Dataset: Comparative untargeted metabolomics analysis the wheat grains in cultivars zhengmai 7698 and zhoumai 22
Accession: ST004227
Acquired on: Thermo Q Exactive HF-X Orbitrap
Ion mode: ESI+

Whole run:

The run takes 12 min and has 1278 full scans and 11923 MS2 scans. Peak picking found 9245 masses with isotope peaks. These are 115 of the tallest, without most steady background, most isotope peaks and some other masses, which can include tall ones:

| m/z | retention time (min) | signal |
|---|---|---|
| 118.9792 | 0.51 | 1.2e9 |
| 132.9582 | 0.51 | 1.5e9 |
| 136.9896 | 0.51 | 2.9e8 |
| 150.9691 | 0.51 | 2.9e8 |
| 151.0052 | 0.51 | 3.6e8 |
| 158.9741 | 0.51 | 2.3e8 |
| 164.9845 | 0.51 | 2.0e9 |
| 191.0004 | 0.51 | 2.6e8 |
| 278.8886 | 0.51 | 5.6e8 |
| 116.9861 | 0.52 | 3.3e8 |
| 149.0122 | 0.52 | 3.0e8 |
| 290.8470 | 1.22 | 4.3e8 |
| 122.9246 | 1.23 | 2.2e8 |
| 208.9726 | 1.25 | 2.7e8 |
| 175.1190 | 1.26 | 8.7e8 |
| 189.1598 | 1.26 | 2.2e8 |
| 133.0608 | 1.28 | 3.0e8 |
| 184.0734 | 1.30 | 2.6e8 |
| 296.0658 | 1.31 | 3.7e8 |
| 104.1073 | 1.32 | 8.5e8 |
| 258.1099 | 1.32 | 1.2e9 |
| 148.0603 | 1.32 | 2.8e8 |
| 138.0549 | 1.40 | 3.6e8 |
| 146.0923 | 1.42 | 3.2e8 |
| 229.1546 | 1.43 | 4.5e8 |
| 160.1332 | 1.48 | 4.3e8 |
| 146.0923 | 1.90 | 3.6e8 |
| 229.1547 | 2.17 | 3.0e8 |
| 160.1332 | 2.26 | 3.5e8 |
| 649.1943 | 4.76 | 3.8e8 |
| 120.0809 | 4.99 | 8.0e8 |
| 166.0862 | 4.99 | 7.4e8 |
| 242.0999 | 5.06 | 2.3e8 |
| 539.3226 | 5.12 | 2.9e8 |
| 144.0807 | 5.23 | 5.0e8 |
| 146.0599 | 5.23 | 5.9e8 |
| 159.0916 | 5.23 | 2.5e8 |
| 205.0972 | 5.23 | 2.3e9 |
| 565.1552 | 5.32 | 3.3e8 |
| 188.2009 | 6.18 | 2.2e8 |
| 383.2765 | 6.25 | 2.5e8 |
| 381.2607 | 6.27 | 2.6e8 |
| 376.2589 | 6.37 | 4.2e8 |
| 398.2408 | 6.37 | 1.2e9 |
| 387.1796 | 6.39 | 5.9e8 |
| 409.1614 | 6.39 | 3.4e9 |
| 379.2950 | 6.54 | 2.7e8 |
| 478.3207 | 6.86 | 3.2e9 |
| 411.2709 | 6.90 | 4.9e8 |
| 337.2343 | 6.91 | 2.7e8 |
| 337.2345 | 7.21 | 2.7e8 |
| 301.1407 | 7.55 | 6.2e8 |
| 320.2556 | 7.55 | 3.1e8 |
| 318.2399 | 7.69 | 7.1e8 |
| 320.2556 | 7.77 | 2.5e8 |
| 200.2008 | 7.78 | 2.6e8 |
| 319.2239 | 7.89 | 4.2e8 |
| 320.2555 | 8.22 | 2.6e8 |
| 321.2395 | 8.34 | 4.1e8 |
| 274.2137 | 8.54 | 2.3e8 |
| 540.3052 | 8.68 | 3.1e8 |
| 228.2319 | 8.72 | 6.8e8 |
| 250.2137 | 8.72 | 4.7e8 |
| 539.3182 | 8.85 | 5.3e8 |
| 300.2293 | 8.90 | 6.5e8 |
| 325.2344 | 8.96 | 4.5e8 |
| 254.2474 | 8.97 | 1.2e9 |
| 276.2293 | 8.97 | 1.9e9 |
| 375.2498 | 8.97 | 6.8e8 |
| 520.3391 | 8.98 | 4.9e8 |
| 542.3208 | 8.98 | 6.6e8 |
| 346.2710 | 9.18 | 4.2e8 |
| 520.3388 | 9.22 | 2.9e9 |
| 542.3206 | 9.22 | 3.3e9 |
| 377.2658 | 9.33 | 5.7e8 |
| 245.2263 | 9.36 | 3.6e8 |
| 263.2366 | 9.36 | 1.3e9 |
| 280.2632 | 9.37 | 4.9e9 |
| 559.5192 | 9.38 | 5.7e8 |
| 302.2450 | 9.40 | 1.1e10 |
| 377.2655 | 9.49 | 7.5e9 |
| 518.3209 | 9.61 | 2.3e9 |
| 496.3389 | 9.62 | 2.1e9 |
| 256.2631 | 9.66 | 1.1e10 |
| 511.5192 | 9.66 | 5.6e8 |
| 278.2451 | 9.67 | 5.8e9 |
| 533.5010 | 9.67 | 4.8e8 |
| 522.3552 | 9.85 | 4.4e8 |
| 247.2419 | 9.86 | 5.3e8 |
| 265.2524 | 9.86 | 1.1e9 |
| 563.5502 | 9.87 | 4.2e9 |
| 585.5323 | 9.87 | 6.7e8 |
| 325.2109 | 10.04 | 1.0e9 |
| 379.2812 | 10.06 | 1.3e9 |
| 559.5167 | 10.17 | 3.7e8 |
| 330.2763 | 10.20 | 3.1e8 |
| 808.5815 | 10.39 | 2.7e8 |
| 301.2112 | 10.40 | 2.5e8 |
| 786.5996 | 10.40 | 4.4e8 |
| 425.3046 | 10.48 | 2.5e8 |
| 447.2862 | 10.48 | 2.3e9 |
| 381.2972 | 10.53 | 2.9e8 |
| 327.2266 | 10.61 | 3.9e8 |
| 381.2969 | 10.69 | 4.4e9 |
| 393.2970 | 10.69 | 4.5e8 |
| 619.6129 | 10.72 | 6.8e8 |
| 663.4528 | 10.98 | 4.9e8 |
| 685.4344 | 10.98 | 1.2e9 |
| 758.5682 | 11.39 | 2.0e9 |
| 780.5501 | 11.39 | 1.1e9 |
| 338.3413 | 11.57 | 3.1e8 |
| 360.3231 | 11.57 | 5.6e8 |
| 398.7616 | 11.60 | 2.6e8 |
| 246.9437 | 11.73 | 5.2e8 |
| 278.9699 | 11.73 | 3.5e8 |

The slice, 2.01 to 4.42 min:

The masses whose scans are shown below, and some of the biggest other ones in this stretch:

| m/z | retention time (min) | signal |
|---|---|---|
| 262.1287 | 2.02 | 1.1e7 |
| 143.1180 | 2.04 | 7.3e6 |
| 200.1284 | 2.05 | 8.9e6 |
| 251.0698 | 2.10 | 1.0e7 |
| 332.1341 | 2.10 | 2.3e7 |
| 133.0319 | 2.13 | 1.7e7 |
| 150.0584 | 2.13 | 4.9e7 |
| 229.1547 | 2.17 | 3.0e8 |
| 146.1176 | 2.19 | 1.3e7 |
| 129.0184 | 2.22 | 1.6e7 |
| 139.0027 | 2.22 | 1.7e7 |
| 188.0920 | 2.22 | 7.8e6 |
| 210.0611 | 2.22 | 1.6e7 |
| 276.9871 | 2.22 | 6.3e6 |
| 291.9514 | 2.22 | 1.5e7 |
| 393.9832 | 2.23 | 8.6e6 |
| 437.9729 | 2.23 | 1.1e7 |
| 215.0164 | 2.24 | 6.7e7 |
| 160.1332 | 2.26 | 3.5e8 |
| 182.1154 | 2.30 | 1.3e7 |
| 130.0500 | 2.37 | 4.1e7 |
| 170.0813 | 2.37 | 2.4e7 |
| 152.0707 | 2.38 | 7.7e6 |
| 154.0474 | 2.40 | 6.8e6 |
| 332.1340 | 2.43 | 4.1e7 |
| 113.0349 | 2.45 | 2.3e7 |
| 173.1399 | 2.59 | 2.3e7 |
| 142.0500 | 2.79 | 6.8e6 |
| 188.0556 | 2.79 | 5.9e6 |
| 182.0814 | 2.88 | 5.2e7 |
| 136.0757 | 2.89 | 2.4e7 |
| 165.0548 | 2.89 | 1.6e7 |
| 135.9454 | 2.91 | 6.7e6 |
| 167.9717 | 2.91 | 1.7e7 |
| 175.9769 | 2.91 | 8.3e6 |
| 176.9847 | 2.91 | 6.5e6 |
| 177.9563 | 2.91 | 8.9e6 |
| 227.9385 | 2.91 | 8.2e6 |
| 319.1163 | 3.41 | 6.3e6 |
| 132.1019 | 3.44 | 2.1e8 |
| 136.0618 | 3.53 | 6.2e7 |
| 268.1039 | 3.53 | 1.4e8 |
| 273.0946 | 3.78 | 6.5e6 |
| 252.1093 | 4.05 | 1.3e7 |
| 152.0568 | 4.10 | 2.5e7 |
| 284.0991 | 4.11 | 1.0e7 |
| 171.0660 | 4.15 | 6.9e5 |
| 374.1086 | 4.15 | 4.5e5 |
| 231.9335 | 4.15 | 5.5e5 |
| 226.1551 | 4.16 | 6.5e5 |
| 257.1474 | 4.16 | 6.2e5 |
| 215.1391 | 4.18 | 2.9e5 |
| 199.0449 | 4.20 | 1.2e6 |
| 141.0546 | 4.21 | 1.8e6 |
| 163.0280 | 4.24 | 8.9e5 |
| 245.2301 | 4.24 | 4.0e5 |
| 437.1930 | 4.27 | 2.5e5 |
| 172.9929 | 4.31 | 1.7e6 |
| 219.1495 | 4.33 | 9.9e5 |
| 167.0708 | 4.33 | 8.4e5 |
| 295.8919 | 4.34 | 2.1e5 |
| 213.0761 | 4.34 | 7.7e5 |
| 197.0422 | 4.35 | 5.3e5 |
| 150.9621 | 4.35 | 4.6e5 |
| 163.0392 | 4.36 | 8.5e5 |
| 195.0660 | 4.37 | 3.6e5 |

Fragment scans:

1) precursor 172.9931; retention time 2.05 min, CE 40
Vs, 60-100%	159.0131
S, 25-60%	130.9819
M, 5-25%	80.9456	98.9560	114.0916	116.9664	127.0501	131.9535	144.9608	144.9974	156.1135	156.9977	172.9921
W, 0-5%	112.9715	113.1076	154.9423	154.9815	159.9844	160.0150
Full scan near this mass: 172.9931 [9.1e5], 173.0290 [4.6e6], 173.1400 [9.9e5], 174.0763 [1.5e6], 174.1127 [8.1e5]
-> Reads as inorganic or metal-containing ion. The spectrum may be mixed.

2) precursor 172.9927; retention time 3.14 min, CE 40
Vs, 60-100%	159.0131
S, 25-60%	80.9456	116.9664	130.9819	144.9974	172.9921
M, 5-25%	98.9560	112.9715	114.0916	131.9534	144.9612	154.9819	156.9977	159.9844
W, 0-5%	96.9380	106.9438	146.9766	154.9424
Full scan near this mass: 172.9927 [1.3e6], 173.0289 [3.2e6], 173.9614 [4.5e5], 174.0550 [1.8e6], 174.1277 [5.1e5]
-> Reads as inorganic or metal-containing ion. The spectrum may be mixed.

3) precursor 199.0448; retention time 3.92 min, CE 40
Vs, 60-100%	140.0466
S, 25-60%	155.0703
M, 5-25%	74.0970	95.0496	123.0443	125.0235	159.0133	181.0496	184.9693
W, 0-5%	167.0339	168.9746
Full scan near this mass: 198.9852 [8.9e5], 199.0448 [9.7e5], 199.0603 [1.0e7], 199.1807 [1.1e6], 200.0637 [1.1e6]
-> Unknown. The spectrum may be mixed.

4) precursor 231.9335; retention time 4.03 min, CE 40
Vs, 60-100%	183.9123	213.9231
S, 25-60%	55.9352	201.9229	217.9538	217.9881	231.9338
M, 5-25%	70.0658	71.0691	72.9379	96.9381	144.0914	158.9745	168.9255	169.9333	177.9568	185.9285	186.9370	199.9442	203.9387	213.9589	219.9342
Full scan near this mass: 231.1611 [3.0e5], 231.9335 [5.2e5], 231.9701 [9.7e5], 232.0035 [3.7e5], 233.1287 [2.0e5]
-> Reads as inorganic or metal-containing ion. The spectrum may be mixed.

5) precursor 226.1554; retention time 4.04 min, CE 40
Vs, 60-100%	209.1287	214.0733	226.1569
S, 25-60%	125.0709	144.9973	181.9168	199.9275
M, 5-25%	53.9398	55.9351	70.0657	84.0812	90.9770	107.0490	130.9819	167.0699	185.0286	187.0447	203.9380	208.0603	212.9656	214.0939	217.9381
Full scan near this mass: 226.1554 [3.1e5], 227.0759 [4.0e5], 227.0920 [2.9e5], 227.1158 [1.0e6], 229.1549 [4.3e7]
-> Best ion formula, uncertain: C11H20N3O2+. The spectrum may be mixed.

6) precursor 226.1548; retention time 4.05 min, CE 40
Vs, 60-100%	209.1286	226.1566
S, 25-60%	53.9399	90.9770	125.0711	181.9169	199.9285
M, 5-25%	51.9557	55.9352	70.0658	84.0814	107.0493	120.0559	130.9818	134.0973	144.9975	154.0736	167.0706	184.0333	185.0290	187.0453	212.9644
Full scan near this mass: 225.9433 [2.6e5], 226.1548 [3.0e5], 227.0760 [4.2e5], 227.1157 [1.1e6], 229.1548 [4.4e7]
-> Best ion formula, uncertain: C11H20N3O2+. The spectrum may be mixed.

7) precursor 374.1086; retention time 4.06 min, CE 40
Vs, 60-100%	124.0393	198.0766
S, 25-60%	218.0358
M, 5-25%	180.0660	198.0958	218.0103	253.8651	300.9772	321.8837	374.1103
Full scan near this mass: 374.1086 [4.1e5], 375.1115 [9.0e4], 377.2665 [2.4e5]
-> Best ion formula, uncertain: C15H20NO10+.
Fragment ions: 374.1103 C15H20NO10+ precursor | 198.0766 C9H12NO4+ (loss of C6H8O6) | 180.0660 C9H10NO3+ (loss of C6H10O7) | 124.0393 C6H6NO2+

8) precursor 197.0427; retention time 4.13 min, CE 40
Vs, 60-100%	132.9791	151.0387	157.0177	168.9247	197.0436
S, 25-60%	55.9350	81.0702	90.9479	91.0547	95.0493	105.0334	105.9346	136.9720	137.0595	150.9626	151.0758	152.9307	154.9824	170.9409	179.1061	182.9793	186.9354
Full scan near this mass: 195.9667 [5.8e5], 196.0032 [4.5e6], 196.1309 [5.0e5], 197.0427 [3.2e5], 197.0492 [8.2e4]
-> Precursor loses CH2O2 to 151.0387. Low-mass fragments fit 95.0493 C6H7O+. The spectrum may be mixed.

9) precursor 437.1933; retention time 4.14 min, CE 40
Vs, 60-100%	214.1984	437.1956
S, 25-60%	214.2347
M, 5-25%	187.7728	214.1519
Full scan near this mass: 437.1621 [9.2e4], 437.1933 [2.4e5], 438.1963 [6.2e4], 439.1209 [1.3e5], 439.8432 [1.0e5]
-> Best ion formula, uncertain: C24H30NaO6+.

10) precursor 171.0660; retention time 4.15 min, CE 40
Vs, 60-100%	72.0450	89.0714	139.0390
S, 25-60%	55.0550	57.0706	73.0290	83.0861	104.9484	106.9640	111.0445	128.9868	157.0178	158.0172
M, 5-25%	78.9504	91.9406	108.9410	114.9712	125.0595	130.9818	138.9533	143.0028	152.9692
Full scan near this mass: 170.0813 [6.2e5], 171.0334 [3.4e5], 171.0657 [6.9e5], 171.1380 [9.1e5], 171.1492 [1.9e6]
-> Precursor loses CH4O to 139.0390, C2H4O2 to 111.0445. Low-mass fragments fit 111.0445 C6H7O2+, 89.0714 C3H9N2O+, 83.0861 C6H11+, 73.0290 C3H5O2+, 57.0706 C4H9+, 55.0550 C4H7+. The spectrum may be mixed.

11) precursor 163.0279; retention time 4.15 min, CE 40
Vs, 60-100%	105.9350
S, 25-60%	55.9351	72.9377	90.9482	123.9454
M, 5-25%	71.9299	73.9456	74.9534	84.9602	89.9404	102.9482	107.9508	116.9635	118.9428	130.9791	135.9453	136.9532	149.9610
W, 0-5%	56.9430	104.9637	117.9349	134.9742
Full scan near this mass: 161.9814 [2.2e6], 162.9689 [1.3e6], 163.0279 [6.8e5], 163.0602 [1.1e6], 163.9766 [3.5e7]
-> Reads as inorganic or metal-containing ion. The spectrum may be mixed.

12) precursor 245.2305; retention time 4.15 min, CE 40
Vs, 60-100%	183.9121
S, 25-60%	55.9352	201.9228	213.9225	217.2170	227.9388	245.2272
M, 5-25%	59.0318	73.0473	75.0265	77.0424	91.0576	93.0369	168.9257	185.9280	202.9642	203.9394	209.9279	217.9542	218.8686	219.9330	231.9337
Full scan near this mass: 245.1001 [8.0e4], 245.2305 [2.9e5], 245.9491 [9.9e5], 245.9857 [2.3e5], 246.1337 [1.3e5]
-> Unknown. The spectrum may be mixed.

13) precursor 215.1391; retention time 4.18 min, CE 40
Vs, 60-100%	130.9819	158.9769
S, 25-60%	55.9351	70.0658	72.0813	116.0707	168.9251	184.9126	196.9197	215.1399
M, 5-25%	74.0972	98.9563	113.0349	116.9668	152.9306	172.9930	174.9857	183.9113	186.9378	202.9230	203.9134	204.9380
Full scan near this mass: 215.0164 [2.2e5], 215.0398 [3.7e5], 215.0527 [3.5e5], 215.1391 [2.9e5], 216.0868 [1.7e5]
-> Best ion formula, uncertain: C10H19N2O3+. The call may need more than this one scan. Some main peaks are unassigned, so the spectrum may be mixed. The spectrum may be mixed.

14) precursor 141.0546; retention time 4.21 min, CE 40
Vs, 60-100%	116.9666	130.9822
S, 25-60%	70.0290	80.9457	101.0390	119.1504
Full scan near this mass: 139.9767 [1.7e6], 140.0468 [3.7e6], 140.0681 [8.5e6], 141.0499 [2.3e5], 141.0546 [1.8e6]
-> Best ion formula, uncertain: C7H9O3+. This scan alone may not settle the call. Some main peaks are unassigned, so the spectrum may be mixed. The spectrum may be mixed.

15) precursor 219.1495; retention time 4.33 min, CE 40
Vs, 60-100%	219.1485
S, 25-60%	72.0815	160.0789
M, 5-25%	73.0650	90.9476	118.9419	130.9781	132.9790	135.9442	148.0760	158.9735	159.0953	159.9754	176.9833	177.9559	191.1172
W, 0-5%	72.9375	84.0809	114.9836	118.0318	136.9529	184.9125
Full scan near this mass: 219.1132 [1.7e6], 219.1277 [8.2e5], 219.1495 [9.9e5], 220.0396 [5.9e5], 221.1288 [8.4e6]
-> Best ion formula, uncertain: C13H19N2O+. The spectrum may be mixed.

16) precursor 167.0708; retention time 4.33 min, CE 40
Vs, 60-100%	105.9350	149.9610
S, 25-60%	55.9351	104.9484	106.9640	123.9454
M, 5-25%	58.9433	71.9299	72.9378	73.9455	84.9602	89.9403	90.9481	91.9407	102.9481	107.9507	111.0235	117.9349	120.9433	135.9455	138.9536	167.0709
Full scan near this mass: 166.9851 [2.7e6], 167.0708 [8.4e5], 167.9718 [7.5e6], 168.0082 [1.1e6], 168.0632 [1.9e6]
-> Reads as inorganic or metal-containing ion. The spectrum may be mixed.

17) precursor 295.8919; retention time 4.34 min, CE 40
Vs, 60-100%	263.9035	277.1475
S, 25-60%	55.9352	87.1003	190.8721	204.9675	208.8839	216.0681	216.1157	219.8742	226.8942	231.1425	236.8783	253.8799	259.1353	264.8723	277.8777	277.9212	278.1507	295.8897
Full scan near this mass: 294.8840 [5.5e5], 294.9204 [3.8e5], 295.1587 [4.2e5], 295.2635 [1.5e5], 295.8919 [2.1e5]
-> Reads as inorganic or metal-containing ion. The spectrum may be mixed.

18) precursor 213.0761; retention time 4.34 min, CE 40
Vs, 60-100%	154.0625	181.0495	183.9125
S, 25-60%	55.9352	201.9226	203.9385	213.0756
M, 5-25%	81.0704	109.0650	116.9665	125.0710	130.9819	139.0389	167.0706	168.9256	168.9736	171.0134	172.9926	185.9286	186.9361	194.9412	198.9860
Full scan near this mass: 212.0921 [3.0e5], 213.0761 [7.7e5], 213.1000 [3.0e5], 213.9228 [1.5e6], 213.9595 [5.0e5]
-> [M+H]+ of C10H12O5; best candidate, uncertain: Methyl syringate, COC(=O)c1cc(OC)c(O)c(OC)c1. Some main peaks are unassigned, so the spectrum may be mixed. The spectrum may be mixed.

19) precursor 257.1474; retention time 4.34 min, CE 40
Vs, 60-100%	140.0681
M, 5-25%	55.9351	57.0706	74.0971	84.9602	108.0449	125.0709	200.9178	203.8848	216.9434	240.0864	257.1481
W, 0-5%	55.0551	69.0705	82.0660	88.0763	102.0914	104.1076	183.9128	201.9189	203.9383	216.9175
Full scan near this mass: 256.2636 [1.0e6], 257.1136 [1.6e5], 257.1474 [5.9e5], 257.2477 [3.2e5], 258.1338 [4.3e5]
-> Composition C10H22N2NaO4+; not identified further. This scan alone may not settle the call. The spectrum may be mixed.
Fragment ions: 257.1481 C10H22N2NaO4+ precursor | 140.0681 C5H11NNaO2+ (loss of C5H11NO2) | 125.0709 C6H9N2O+ | 108.0449 C6H6NO+ | 104.1076 C5H14NO+ (loss of C5H8NNaO3) | 88.0763 C4H10NO+ (loss of C6H12NNaO3) | 74.0971 C4H12N+ (loss of C6H10NNaO4) | 69.0705 C5H9+ (loss of C5H13N2NaO4) | 57.0706 C4H9+

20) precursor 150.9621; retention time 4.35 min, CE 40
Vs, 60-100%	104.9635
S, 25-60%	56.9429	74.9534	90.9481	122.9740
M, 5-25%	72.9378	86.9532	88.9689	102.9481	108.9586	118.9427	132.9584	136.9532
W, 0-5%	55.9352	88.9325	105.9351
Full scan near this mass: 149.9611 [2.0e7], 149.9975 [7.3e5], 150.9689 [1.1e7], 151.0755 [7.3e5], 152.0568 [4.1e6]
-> Reads as inorganic or metal-containing ion. The spectrum may be mixed.

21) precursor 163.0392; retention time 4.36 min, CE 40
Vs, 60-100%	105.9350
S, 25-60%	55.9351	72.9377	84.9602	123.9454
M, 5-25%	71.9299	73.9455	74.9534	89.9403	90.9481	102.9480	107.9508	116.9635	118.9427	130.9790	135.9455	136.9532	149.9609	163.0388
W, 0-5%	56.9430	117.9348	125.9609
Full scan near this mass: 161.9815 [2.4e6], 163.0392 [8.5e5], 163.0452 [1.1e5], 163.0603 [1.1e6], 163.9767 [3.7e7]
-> Reads as inorganic or metal-containing ion. The spectrum may be mixed.

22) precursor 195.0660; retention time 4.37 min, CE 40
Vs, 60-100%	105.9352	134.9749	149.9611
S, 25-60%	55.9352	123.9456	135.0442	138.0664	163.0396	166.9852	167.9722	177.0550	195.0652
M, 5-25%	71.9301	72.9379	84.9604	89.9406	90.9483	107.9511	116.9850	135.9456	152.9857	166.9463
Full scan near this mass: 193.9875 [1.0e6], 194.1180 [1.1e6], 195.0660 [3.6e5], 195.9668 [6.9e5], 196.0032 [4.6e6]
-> Best ion formula, uncertain: C10H11O4+. This ion alone may not settle the call. Some main peaks are unassigned, so the spectrum may be mixed. The spectrum may be mixed.

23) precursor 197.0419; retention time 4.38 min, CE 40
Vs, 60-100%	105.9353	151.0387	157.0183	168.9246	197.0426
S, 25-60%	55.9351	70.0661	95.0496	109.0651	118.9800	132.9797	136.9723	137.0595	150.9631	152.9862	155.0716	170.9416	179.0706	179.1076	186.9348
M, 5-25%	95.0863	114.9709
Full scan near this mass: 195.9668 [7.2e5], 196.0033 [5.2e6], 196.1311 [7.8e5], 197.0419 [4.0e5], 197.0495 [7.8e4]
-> Low-mass fragments fit 95.0496 C6H7O+. The spectrum may be mixed.

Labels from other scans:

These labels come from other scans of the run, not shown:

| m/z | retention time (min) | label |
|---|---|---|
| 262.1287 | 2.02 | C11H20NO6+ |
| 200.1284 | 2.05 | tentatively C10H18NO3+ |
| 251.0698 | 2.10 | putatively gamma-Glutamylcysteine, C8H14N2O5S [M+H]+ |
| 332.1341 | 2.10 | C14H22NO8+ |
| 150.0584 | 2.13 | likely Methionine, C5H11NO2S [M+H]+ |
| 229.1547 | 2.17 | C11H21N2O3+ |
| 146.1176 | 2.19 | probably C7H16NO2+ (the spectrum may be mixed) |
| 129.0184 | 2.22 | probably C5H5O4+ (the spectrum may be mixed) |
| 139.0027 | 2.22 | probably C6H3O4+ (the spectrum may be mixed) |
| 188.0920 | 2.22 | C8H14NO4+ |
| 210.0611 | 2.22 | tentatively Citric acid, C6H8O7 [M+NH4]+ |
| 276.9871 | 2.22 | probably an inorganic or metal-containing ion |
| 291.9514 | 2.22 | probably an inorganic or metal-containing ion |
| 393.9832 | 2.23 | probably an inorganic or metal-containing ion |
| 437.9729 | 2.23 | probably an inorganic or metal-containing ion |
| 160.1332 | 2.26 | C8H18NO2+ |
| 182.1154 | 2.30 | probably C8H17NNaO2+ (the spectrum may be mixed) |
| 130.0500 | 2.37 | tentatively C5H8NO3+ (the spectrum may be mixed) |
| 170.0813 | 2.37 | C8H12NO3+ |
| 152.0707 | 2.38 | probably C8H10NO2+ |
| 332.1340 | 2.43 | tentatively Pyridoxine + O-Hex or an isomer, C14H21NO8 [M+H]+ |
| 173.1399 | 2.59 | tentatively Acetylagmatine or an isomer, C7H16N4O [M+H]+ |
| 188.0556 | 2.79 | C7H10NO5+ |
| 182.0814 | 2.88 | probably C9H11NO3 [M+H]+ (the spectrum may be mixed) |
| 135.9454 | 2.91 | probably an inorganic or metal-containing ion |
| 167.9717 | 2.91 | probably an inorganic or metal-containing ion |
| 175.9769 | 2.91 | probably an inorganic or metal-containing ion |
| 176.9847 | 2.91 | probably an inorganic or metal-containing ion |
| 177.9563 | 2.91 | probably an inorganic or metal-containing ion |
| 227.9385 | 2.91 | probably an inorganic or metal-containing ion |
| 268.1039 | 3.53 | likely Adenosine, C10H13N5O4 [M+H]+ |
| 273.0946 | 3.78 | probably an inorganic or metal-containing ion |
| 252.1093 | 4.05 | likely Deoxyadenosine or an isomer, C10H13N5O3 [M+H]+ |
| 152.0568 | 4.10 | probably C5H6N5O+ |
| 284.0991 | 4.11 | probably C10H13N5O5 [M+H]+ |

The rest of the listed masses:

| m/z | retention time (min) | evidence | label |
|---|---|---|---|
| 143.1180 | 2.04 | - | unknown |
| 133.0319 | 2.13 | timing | probably [M+H-NH3]+ of the molecule that gives 150.0584 (likely Methionine) |
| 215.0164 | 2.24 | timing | probably [M+Na]+ of the molecule that gives 210.0611 (tentatively Citric acid) |
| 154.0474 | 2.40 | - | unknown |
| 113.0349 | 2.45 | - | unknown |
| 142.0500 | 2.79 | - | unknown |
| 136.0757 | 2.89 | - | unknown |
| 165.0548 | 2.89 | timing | probably [M+H-NH3]+ of the molecule that gives 182.0814 (C9H11NO3) |
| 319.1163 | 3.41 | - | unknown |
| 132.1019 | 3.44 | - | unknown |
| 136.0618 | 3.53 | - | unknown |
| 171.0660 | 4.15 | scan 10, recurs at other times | unknown (perhaps background, or a peak's tail) |
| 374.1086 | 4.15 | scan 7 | tentatively C15H20NO10+ |
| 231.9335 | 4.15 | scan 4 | probably an inorganic or metal-containing ion |
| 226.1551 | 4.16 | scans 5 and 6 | tentatively C11H20N3O2+ (the spectrum may be mixed) |
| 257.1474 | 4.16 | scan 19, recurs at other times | probably C10H22N2NaO4+ (the spectrum may be mixed) (perhaps background, or a peak's tail) |
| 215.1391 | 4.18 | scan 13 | tentatively C10H19N2O3+ (the spectrum may be mixed) |
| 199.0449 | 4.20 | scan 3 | unknown |
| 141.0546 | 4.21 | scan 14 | tentatively C7H9O3+ (the spectrum may be mixed) |
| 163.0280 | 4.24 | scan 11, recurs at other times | probably an inorganic or metal-containing ion (perhaps background, or a peak's tail) |
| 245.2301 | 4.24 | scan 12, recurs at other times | unknown (perhaps background, or a peak's tail) |
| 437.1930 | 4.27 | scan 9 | tentatively C24H30NaO6+ |
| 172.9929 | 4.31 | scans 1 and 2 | probably an inorganic or metal-containing ion |
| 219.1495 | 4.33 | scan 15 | tentatively C13H19N2O+ (the spectrum may be mixed) |
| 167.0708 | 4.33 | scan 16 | probably an inorganic or metal-containing ion |
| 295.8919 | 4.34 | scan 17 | probably an inorganic or metal-containing ion |
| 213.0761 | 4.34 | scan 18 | tentatively Methyl syringate, C10H12O5 [M+H]+ (the spectrum may be mixed) |
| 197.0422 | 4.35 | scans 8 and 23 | unknown |
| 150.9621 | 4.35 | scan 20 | probably an inorganic or metal-containing ion |
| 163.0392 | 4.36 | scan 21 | probably an inorganic or metal-containing ion |
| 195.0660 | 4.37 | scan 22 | tentatively C10H11O4+ (the spectrum may be mixed) |

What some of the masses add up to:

- At 2.13 min, 2 masses probably come from one molecule, likely Methionine (C5H11NO2S): 150.0584 [M+H]+ and 133.0319 [M+H-NH3]+.
- At 2.22 min, 2 masses probably come from one molecule, tentatively Citric acid (C6H8O7): 210.0611 [M+NH4]+ and 215.0164 [M+Na]+.
- At 2.88 min, 2 masses probably come from one molecule, C9H11NO3: 182.0814 [M+H]+ and 165.0548 [M+H-NH3]+.